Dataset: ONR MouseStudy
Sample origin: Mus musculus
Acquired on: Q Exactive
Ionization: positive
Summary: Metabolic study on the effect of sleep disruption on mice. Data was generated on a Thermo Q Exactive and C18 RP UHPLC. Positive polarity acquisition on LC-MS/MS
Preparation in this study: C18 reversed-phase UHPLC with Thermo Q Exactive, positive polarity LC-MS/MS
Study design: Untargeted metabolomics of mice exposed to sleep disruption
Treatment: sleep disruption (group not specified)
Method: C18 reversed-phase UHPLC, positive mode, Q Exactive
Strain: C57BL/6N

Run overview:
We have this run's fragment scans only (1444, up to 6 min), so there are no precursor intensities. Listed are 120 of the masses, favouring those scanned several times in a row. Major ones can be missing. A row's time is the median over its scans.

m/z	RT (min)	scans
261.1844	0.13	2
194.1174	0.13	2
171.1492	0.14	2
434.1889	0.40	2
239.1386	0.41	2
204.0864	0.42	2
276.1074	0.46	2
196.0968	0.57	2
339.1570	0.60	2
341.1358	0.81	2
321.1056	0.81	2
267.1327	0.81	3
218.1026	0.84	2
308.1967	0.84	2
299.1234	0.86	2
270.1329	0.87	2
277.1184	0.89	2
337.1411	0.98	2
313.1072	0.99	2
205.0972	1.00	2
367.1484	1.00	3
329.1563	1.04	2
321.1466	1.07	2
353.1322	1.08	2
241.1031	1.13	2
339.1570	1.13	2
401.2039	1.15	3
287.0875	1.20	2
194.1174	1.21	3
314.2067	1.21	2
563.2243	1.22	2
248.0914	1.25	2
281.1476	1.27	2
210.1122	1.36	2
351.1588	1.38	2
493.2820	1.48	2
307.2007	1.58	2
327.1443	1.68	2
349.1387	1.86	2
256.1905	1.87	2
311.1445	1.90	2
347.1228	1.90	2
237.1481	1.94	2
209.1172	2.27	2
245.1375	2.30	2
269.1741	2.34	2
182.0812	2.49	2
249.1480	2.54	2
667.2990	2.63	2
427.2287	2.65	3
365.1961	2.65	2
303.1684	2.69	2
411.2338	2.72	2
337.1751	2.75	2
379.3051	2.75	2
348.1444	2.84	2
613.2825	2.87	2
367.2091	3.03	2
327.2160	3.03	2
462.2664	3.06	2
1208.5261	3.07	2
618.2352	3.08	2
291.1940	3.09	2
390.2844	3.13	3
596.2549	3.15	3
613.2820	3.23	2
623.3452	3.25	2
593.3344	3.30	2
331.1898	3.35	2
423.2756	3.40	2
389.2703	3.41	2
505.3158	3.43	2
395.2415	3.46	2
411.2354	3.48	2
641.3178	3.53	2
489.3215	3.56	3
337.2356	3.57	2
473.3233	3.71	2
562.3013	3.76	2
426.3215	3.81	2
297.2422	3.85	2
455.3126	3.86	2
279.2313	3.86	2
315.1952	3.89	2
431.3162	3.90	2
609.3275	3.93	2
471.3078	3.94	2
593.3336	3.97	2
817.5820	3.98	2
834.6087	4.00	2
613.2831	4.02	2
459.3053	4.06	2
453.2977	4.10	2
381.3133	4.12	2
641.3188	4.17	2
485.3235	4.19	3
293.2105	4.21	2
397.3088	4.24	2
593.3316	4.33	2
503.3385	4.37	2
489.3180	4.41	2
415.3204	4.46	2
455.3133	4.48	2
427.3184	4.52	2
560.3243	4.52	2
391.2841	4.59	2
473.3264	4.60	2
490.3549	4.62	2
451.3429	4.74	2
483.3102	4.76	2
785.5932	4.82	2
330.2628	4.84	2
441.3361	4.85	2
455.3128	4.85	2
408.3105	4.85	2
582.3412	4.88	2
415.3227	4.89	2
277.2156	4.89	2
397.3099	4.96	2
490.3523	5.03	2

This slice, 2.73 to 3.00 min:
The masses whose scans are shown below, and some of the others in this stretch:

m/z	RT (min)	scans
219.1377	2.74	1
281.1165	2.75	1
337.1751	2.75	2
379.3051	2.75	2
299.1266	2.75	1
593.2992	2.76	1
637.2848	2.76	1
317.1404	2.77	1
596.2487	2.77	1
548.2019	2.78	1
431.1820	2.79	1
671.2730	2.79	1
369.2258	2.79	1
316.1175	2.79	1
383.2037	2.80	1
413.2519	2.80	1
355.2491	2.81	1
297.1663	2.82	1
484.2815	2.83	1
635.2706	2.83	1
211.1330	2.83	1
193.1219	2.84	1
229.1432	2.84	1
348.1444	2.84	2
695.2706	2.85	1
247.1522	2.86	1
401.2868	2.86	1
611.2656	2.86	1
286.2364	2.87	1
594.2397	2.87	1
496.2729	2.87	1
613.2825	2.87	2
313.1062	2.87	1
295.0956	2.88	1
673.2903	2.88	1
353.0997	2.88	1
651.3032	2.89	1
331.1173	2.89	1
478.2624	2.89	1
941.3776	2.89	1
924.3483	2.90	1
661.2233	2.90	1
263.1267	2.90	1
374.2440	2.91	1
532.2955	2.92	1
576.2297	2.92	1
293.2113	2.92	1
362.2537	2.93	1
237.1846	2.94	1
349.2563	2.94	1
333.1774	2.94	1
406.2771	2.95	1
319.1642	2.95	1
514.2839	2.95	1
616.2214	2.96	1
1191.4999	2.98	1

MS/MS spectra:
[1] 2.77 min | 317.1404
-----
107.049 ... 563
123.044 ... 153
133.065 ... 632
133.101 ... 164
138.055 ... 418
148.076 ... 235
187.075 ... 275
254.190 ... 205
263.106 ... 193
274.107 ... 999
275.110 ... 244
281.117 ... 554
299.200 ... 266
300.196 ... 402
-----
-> Not annotated.

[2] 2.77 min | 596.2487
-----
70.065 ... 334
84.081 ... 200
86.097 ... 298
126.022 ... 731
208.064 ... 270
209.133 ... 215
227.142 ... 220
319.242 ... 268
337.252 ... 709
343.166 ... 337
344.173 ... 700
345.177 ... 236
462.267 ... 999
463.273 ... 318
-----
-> Assigned product ions: 337.252 C24H33O+, 319.242 C24H31+, 208.064 C7H14NO4S+, 126.022 C2H8NO3S+, 86.097 C5H12N+, 70.065 C4H8N+. Likely formula C26H45NO10S2 ([M+H]+, ion C26H46NO10S2+). Estimated probability 0.70.
Structure candidates for C26H45NO10S2 [M+H]+, most likely first: 15% 3-Sulfocholyltaurine, CC(CCC(=O)NCCS(=O)(=O)O)C1CCC2C3C(O)CC4CC(OS(=O)(=O)O)CCC4(C)C3CC(O)C12C; 85% none of these

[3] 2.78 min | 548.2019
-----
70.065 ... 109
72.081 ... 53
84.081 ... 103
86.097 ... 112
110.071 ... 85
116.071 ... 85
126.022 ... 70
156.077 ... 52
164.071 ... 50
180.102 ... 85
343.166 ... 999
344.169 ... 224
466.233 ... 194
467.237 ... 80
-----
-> Likely formula C29H29N3O8 ([M+H]+, ion C29H30N3O8+). This scan alone may not settle the call. Estimated probability 0.79.
Structure candidates for C29H29N3O8 [M+H]+, most likely first: 13% CC(=O)NC1Cc2ccc(cc2)Oc2cc(ccc2O)CC(C(=O)O)N=C(O)C(Cc2ccc(O)cc2)N=C1O; 11% CC(=O)NC1Cc2cccc(c2)Oc2cc(ccc2O)CC(C(=O)O)NC(=O)C(Cc2ccc(O)cc2)NC1=O; 76% none of these

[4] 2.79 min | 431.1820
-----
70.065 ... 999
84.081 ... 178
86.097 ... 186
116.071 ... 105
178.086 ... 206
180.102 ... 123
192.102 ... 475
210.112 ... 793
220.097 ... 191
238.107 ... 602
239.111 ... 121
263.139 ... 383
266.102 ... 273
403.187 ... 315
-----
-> Losses from the precursor: CO to 403.187. Fragments: 238.107 C12H16NO4+, 210.112 C11H16NO3+, 192.102 C11H14NO2+, 70.065 C4H8N+. Tentative composition C22H27N2O7+. Estimated probability 0.70.

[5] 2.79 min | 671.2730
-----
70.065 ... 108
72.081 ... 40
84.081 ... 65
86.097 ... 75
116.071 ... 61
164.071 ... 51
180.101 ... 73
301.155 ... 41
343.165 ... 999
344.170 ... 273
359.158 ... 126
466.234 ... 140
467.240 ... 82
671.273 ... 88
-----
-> By mass alone: 116.071 C5H10NO2+, 86.097 C5H12N+, 84.081 C5H10N+, 70.065 C4H8N+.

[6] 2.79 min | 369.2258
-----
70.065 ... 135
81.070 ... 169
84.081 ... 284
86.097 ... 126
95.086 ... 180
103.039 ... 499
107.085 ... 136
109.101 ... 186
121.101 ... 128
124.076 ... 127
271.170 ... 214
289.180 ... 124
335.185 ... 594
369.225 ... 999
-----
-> By mass alone: 109.101 C8H13+, 103.039 C4H7O3+, 95.086 C7H11+, 84.081 C5H10N+, 81.070 C6H9+.

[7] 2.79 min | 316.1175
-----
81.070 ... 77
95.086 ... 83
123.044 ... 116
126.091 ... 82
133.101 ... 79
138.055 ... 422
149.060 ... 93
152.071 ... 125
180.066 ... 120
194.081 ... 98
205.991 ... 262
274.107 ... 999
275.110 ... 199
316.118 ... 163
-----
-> Losses from the precursor: C2H2O to 274.107. Fragments: 274.107 C15H16NO4+, 180.066 C9H10NO3+, 152.071 C8H10NO2+, 138.055 C7H8NO2+. Likely formula C17H17NO5 ([M+H]+, ion C17H18NO5+). Estimated probability 0.76.

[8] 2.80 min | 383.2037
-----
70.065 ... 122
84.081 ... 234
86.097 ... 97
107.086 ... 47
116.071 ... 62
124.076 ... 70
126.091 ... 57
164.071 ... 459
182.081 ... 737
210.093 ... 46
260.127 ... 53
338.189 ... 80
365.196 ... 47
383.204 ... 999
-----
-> By mass alone: 116.071 C5H10NO2+, 107.086 C8H11+, 86.097 C5H12N+, 84.081 C5H10N+, 70.065 C4H8N+.

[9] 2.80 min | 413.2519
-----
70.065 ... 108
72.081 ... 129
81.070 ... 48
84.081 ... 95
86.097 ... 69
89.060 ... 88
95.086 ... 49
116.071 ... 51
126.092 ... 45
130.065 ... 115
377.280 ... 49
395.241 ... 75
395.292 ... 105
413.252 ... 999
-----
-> Losses from the precursor: H2O to 395.241. Tentative composition C23H33N4O3+. This scan alone may not settle the call. Estimated probability 0.67.

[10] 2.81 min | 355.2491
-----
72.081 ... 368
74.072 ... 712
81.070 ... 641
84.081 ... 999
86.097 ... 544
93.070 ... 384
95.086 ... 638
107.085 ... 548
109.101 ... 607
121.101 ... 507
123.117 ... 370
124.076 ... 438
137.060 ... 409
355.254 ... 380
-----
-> By mass alone: 109.101 C8H13+, 95.086 C7H11+, 84.081 C5H10N+, 81.070 C6H9+, 74.072 C2H8N3+. Formula candidates: C19H36N2O2P+ 0.16.

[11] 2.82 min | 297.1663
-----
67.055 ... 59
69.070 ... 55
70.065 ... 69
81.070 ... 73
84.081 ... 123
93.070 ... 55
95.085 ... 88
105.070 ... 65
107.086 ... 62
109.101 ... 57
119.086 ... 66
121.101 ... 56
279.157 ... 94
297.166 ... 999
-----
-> Losses from the precursor: H2O to 279.157. Formula candidates: C11H25N2O7+ 0.71. If right, neutral C11H24N2O7, [M+H]+. Assuming C11H25N2O7+: fragment formulas: 279.157 C11H23N2O6+, 95.085 C7H11+, 84.081 C5H10N+, 81.070 C6H9+.

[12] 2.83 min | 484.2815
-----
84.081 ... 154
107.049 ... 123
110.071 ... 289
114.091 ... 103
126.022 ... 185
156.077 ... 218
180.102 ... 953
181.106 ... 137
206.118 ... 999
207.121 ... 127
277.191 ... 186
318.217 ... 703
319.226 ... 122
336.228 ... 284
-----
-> [M+H]+ of C27H37N3O5; best candidate, uncertain: CC(=O)NCCCCN(CCCNC(=O)CCc1ccc(O)cc1)C(=O)CCc1ccc(O)cc1. This scan alone may not settle the call. Estimated probability 0.59.
Structure candidates for C27H37N3O5 [M+H]+, most likely first: 59% CC(=O)NCCCCN(CCCNC(=O)CCc1ccc(O)cc1)C(=O)CCc1ccc(O)cc1; 41% none of these

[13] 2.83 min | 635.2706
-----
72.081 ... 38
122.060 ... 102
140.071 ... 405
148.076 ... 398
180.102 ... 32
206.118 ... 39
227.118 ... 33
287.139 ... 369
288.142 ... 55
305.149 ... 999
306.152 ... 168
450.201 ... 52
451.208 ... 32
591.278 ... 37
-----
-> Likely formula C33H38N4O9 ([M+H]+, ion C33H39N4O9+). This scan alone may not settle the call. Estimated probability 0.84.

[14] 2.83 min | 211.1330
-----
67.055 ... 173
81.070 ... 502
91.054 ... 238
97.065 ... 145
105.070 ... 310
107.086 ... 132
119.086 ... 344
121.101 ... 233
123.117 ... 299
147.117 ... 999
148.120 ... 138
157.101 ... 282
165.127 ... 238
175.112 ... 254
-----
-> Losses from the precursor: 2 H2O to 175.112, CH2O2 to 165.127, 3 H2O to 157.101, CH2O2 + H2O to 147.117. Peaks explained: 147.117 C11H15+, 81.070 C6H9+. Tentatively the lipid FA 12:2;O2 (C12H20O4, [M+H-H2O]+). Estimated probability 0.51.

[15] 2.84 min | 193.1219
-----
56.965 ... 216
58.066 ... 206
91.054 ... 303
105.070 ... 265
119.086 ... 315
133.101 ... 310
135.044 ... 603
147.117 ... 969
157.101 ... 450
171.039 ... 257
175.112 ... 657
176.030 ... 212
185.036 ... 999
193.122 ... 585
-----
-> Elutes with scan 14, and together they fit one molecule, C12H20O4, as [M+H-H2O]+ there and [M+H-2H2O]+ here. The ion is then C12H17O2+.

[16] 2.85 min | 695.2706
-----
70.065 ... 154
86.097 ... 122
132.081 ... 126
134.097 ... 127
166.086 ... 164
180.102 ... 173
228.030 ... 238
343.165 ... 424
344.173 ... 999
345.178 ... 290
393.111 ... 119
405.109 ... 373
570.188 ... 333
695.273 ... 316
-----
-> By mass alone: 134.097 C9H12N+, 132.081 C9H10N+, 86.097 C5H12N+, 70.065 C4H8N+.

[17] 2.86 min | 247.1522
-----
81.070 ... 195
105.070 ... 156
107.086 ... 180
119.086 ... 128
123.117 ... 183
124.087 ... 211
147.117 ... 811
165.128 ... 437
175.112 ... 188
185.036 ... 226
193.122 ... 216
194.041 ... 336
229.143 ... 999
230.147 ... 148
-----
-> Likely formula C12H22O5 ([M+H]+, ion C12H23O5+). Estimated probability 0.82.

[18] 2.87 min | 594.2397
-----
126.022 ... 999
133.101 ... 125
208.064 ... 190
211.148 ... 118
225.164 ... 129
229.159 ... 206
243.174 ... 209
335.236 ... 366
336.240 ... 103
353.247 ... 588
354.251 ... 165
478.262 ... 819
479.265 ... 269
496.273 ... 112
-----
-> Fragments: 353.247 C24H33O2+, 335.236 C24H31O+, 243.174 C17H23O+, 229.159 C16H21O+, 208.064 C7H14NO4S+, 126.022 C2H8NO3S+. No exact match. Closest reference: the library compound, CC(CCC(=O)NCCS(=O)(=O)O)C1CCC2C3CCC4CC(OS(=O)(=O)O)CCC4(C)C3CC(O)C12C ([M+H]+ 580.2609), shifted by +13.9793 (+O -H2). 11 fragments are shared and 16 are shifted. Ion C26H44NO10S2+, neutral C26H43NO10S2. The link is tentative.

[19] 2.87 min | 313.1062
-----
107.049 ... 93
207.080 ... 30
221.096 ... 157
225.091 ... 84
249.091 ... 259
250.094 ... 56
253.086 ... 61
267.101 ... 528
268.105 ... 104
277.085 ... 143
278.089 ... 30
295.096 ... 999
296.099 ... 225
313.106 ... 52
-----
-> Losses from the precursor: H2O to 295.096, 2 H2O to 277.085, CH2O2 to 267.101, CH2O2 + H2O to 249.091. Assigned ions: 295.096 C18H15O4+, 267.101 C17H15O3+. Likely formula C18H16O5 ([M+H]+, ion C18H17O5+). Estimated probability 0.88.

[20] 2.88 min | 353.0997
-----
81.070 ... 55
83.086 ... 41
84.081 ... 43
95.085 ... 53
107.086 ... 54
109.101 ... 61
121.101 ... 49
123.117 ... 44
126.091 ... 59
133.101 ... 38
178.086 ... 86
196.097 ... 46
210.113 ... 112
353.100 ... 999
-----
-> By mass alone: 123.117 C9H15+, 109.101 C8H13+, 107.086 C8H11+, 95.085 C7H11+, 81.070 C6H9+. Formula candidates: C12H21N2O8S+ 0.13.

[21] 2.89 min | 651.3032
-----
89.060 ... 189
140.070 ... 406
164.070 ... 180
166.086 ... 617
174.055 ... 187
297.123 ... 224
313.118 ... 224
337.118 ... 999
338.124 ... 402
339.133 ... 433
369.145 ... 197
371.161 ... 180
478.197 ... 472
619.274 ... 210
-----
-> Losses from the precursor: CH4O to 619.274. Fragments: 478.197 C26H28N3O6+, 339.133 C19H19N2O4+, 337.118 C19H17N2O4+, 313.118 C17H17N2O4+, 166.086 C9H12NO2+, 140.070 C7H10NO2+. Likely formula C34H42N4O9 ([M+H]+, ion C34H43N4O9+). Estimated probability 0.87.

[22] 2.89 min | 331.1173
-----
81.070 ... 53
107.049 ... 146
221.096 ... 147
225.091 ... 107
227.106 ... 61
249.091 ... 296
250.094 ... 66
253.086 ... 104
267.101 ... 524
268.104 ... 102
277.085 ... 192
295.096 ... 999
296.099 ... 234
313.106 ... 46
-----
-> Losses from the precursor: 2 H2O to 295.096, 3 H2O to 277.085, CH2O2 + H2O to 267.101. Fragment formulas: 295.096 C18H15O4+, 267.101 C17H15O3+, 249.091 C17H13O2+. Likely formula C18H18O6 ([M+H]+, ion C18H19O6+). Estimated probability 0.89.
Structure candidates for C18H18O6 [M+H]+, most likely first: 26% O=C(O)CCc1ccc(O)c(-c2cc(CCC(=O)O)ccc2O)c1; 8% O=C(O)CCc1ccc(Oc2cc(CCC(=O)O)ccc2O)cc1; 66% none of these

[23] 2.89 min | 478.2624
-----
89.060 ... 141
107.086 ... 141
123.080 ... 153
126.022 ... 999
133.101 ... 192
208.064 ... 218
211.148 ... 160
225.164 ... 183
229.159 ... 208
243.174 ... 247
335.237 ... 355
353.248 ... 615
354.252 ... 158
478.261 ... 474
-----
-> Assigned product ions: 353.248 C24H33O2+, 126.022 C2H8NO3S+. Likely formula C26H43NO7S ([M+H-2H2O]+, ion C26H40NO5S+). Estimated probability 0.72. Class: Steroids and steroid derivatives.
Structure candidates, most likely first: 7% CC(CCC(=O)NCCS(=O)(=O)O)C1CCC2C3C=CC4CC(=O)CCC4(C)C3CC(O)C12C as [M+H-H2O]+ (in silico); 4% CC(CCC(=O)NCCS(=O)(=O)O)C1CCC2=C3CCC4CC(=O)CCC4(C)C3C=CC21C as [M+H]+ (in silico); 89% none of these

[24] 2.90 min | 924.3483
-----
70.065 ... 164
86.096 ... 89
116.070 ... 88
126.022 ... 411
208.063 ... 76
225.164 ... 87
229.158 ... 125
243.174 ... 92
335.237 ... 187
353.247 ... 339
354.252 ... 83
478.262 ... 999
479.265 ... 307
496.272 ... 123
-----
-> By mass alone: 116.070 C5H10NO2+, 86.096 C5H12N+, 70.065 C4H8N+.

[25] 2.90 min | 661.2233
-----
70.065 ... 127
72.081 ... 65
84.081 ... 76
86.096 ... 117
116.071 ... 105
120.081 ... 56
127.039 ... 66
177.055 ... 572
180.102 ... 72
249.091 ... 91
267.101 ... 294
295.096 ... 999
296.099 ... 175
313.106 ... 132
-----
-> Appears at about the same time as scan 22, and the two masses fit one molecule, C18H18O6, as [M+H]+ there and [2M+H]+ here. Going by this scan only: By mass alone: 116.071 C5H10NO2+, 86.096 C5H12N+, 84.081 C5H10N+, 72.081 C4H10N+, 70.065 C4H8N+.

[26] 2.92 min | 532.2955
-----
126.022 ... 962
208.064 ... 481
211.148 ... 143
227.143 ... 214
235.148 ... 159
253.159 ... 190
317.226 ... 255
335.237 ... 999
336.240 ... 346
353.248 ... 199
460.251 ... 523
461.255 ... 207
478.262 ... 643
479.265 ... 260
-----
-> Fragment formulas: 478.262 C26H40NO5S+, 460.251 C26H38NO4S+, 335.237 C24H31O+, 317.226 C24H29+, 208.064 C7H14NO4S+, 126.022 C2H8NO3S+. Tentative composition C26H46NO8S+. Estimated probability 0.59.

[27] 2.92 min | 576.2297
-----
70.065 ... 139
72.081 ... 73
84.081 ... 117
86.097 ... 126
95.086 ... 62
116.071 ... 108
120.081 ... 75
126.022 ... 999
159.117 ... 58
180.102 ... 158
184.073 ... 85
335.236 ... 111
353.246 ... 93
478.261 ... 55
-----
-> Tentative composition C26H42NO9S2+. Another ion of the same compound would help confirm this. Estimated probability 0.73.

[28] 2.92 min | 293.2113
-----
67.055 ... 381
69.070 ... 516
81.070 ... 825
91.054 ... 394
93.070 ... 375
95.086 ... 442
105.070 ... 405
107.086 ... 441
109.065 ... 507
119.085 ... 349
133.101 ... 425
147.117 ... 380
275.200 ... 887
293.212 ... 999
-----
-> Losses from the precursor: H2O to 275.200. The ion is C18H29O3+. This scan alone may not settle the call. Estimated probability 0.97.

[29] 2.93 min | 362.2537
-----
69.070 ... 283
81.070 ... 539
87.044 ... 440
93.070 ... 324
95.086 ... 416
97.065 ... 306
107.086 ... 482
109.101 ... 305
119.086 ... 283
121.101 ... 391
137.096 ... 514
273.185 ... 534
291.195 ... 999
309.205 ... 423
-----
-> Peaks explained: 291.195 C18H27O3+, 273.185 C18H25O2+, 137.096 C9H13O+, 81.070 C6H9+. Likely formula C18H32O6 ([M+NH4]+, ion C18H36NO6+). Estimated probability 0.96.
Structure candidates for C18H32O6 [M+NH4]+, most likely first: 13% delta14-10-PhytoF, CCC(O)C=CC1OC(C(O)CCCCCCCC(=O)O)CC1O; 9% delta14-9-PhytoF, CCC(O)C=CC(O)C1CC(O)C(CCCCCCCC(=O)O)O1; 4% delta10-13-PhytoF, CCC1OC(C(O)C=CC(O)CCCCCCCC(=O)O)CC1O; 4% FA 18:2+4O, CCC(O)C1CC(O)C(C=CC(O)CCCCCCCC(=O)O)O1; 70% none of these

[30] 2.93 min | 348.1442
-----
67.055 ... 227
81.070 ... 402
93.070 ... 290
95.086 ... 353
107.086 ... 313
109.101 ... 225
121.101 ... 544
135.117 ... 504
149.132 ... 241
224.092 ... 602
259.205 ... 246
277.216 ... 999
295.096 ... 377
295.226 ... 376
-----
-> Comes out with scan 22, and the two masses fit one molecule, C18H18O6, as [M+H]+ there and [M+NH4]+ here. The ion is then C18H22NO6+.

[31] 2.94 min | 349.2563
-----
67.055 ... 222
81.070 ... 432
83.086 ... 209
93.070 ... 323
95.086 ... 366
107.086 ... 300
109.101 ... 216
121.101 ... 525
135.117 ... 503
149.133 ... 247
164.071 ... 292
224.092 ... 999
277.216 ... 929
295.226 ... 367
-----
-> Losses from the precursor: 3 H2O to 295.226. Fragments: 295.226 C18H31O3+, 277.216 C18H29O2+, 135.117 C10H15+, 95.086 C7H11+, 93.070 C7H9+, 81.070 C6H9+. Likely formula C18H36O6 ([M+H]+, ion C18H37O6+). Estimated probability 0.96. Class: Fatty Acyls.
Structure candidates for C18H36O6 [M+H]+, most likely first: 19% 9,10,12,13-Tetrahydroxyoctadecanoic acid, CCCCCC(O)C(O)CC(O)C(O)CCCCCCCC(=O)O; 5% O=C(O)CCCCCCCC(O)CCC(O)C(O)CCCCCO (in silico); 76% none of these

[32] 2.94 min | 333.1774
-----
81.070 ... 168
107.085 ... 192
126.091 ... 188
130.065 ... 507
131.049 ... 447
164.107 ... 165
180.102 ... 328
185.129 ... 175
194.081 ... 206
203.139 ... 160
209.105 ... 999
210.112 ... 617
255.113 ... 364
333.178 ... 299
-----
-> By mass alone: 130.065 C9H8N+, 107.085 C8H11+, 81.070 C6H9+.

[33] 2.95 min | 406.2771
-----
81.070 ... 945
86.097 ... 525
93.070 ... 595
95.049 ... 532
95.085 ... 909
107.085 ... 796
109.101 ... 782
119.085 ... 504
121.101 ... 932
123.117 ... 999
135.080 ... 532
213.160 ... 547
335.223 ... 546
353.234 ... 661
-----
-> Tentative composition C20H40NO7+. This scan alone may not settle the call. Estimated probability 0.60.

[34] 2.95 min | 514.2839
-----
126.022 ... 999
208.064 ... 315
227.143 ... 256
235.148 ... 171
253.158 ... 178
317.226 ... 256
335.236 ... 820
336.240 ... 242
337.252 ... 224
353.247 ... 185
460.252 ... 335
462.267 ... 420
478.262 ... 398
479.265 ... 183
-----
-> Elutes with scan 23, and together they fit one molecule, C26H43NO7S, as [M+H-2H2O]+ there and [M+H]+ here. Losses from the precursor: 2 H2O to 478.262, 3 H2O to 460.252. Assigned ions: 335.236 C24H31O+, 126.022 C2H8NO3S+. [M+H]+ of C26H43NO7S; best candidate, uncertain: 7-oxo-taurodeoxycholate, CC(CCC(=O)NCCS(=O)(=O)O)C1CCC2C3C(=O)CC4CC(O)CCC4(C)C3CC(O)C12C. Estimated probability 0.52. Class: Steroids and steroid derivatives.
Structure candidates for C26H43NO7S [M+H]+, most likely first: 52% 7-oxo-taurodeoxycholate, CC(CCC(=O)NCCS(=O)(=O)O)C1CCC2C3C(=O)CC4CC(O)CCC4(C)C3CC(O)C12C; 48% none of these

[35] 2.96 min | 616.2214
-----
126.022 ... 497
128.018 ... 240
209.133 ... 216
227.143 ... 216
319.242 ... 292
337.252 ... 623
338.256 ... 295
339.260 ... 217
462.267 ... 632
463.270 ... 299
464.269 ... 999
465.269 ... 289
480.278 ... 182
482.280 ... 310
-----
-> Likely formula C26H43NO10S2 ([M+Na]+, ion C26H43NNaO10S2+). Estimated probability 0.85. Class: Steroids and steroid derivatives. This scan alone may not settle the call.

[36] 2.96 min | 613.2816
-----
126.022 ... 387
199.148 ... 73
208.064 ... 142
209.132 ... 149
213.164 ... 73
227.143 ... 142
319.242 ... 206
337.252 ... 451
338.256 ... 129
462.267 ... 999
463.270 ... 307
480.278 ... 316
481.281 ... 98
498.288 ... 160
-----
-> Assigned product ions: 498.288 C23H48NO6S2+, 227.143 C16H19O+, 213.164 C16H21+, 208.064 C7H14NO4S+, 199.148 C15H19+, 126.022 C2H8NO3S+. [M+NH4]+ of C26H45NO10S2; a weak lead is 3-Sulfocholyltaurine, CC(CCC(=O)NCCS(=O)(=O)O)C1CCC2C3C(O)CC4CC(OS(=O)(=O)O)CCC4(C)C3CC(O)C12C or something close to it. Estimated probability 0.52. Class: Steroids and steroid derivatives.
Structure candidates for C26H45NO10S2 [M+NH4]+, most likely first: 28% 3-Sulfocholyltaurine, CC(CCC(=O)NCCS(=O)(=O)O)C1CCC2C3C(O)CC4CC(OS(=O)(=O)O)CCC4(C)C3CC(O)C12C; 14% CC(CCC(=O)NCCS(=O)(=O)O)C1CCC2C3C(OS(=O)(=O)O)CC4CC(O)CCC4(C)C3CC(O)C12C; 3% CC(CCC(=O)NCCS(=O)(=O)O)C1CCC2C3C(O)CC4CC(O)CCC4(C)C3CC(OS(=O)(=O)O)C12C (in silico); 55% none of these

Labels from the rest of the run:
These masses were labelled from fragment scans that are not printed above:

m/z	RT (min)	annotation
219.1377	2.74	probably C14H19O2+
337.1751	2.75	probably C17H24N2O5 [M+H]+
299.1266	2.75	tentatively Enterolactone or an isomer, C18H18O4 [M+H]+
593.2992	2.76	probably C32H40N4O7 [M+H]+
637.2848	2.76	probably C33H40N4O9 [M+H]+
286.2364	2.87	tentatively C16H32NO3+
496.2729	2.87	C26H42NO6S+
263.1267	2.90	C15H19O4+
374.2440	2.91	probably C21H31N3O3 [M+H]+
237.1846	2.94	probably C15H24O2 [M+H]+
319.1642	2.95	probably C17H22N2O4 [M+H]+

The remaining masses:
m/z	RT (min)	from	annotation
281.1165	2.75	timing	probably [M+H-H2O]+ of the molecule that gives 299.1266 (tentatively Enterolactone or an isomer)
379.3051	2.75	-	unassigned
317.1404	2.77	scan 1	unassigned
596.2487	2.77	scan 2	probably C26H45NO10S2 [M+H]+
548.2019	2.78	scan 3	probably C29H29N3O8 [M+H]+
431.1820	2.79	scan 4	tentatively C22H27N2O7+
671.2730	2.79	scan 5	unassigned
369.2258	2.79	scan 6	unassigned
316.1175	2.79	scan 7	probably C17H17NO5 [M+H]+
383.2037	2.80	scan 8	unassigned
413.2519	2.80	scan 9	tentatively C23H33N4O3+
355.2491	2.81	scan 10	unassigned
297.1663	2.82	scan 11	unassigned
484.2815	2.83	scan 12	tentatively CC(=O)NCCCCN(CCCNC(=O)CCc1ccc(O)cc1)C(=O)CCc1ccc(O)cc1, C27H37N3O5 [M+H]+
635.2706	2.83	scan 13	probably C33H38N4O9 [M+H]+
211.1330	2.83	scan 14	tentatively FA 12:2;O2, C12H20O4 [M+H-H2O]+
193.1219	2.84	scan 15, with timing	probably [M+H-2H2O]+ of the molecule that gives 211.1330 (tentatively FA 12:2;O2)
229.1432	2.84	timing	probably [M+H]+ of the molecule that gives 211.1330 (tentatively FA 12:2;O2)
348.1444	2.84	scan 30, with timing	probably [M+NH4]+ of the molecule that gives 331.1173 (C18H18O6)
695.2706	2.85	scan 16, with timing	probably [M+2Na-H]+ of the molecule that gives 651.3032 (C34H42N4O9)
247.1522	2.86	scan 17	probably C12H22O5 [M+H]+
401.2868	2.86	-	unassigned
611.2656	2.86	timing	probably [M+NH4]+ of the molecule that gives 594.2397 (C26H43NO10S2)
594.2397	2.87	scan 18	probably C26H43NO10S2 [M+H]+
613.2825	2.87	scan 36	tentatively 3-Sulfocholyltaurine or an isomer, C26H45NO10S2 [M+NH4]+
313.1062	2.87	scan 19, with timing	probably [M+H-H2O]+ of the molecule that gives 331.1173 (C18H18O6)
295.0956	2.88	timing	probably [M+H-2H2O]+ of the molecule that gives 331.1173 (C18H18O6)
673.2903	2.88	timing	probably [M+Na]+ of the molecule that gives 651.3032 (C34H42N4O9)
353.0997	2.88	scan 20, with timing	probably [M+Na]+ of the molecule that gives 331.1173 (C18H18O6)
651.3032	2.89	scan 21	probably C34H42N4O9 [M+H]+
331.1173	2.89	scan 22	probably C18H18O6 [M+H]+
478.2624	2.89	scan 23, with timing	probably [M+H-2H2O]+ of the molecule that gives 514.2839 (tentatively 7-oxo-taurodeoxycholate)
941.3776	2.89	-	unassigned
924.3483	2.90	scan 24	unassigned
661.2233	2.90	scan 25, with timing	probably [2M+H]+ of the molecule that gives 331.1173 (C18H18O6)
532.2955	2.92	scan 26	tentatively C26H46NO8S+
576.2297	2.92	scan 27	tentatively C26H42NO9S2+
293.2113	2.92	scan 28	probably C18H29O3+
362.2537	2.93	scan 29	probably C18H32O6 [M+NH4]+
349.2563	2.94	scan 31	probably C18H36O6 [M+H]+
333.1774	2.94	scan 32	unassigned
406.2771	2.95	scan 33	tentatively C20H40NO7+
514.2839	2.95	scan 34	tentatively 7-oxo-taurodeoxycholate, C26H43NO7S [M+H]+
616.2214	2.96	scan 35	probably C26H43NO10S2 [M+Na]+
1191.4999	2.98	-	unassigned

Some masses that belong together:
- At 2.75 min, 2 masses probably come from one molecule, tentatively Enterolactone or an isomer (C18H18O4): 299.1266 [M+H]+ and 281.1165 [M+H-H2O]+.
- At 2.83 min, 3 masses probably come from one molecule, tentatively FA 12:2;O2 (C12H20O4): 211.1330 [M+H-H2O]+, 229.1432 [M+H]+ and 193.1219 [M+H-2H2O]+.
- At 2.87 min, 2 masses probably come from one molecule, C26H43NO10S2: 594.2397 [M+H]+ and 611.2656 [M+NH4]+.
- At 2.89 min, 3 masses probably come from one molecule, C34H42N4O9: 651.3032 [M+H]+, 673.2903 [M+Na]+ and 695.2706 [M+2Na-H]+.
- At 2.89 min, 6 masses probably come from one molecule, C18H18O6: 331.1173 [M+H]+, 353.0997 [M+Na]+, 348.1444 [M+NH4]+, 313.1062 [M+H-H2O]+, 295.0956 [M+H-2H2O]+ and 661.2233 [2M+H]+.
- At 2.95 min, 2 masses probably come from one molecule, tentatively 7-oxo-taurodeoxycholate (C26H43NO7S): 514.2839 [M+H]+ and 478.2624 [M+H-2H2O]+.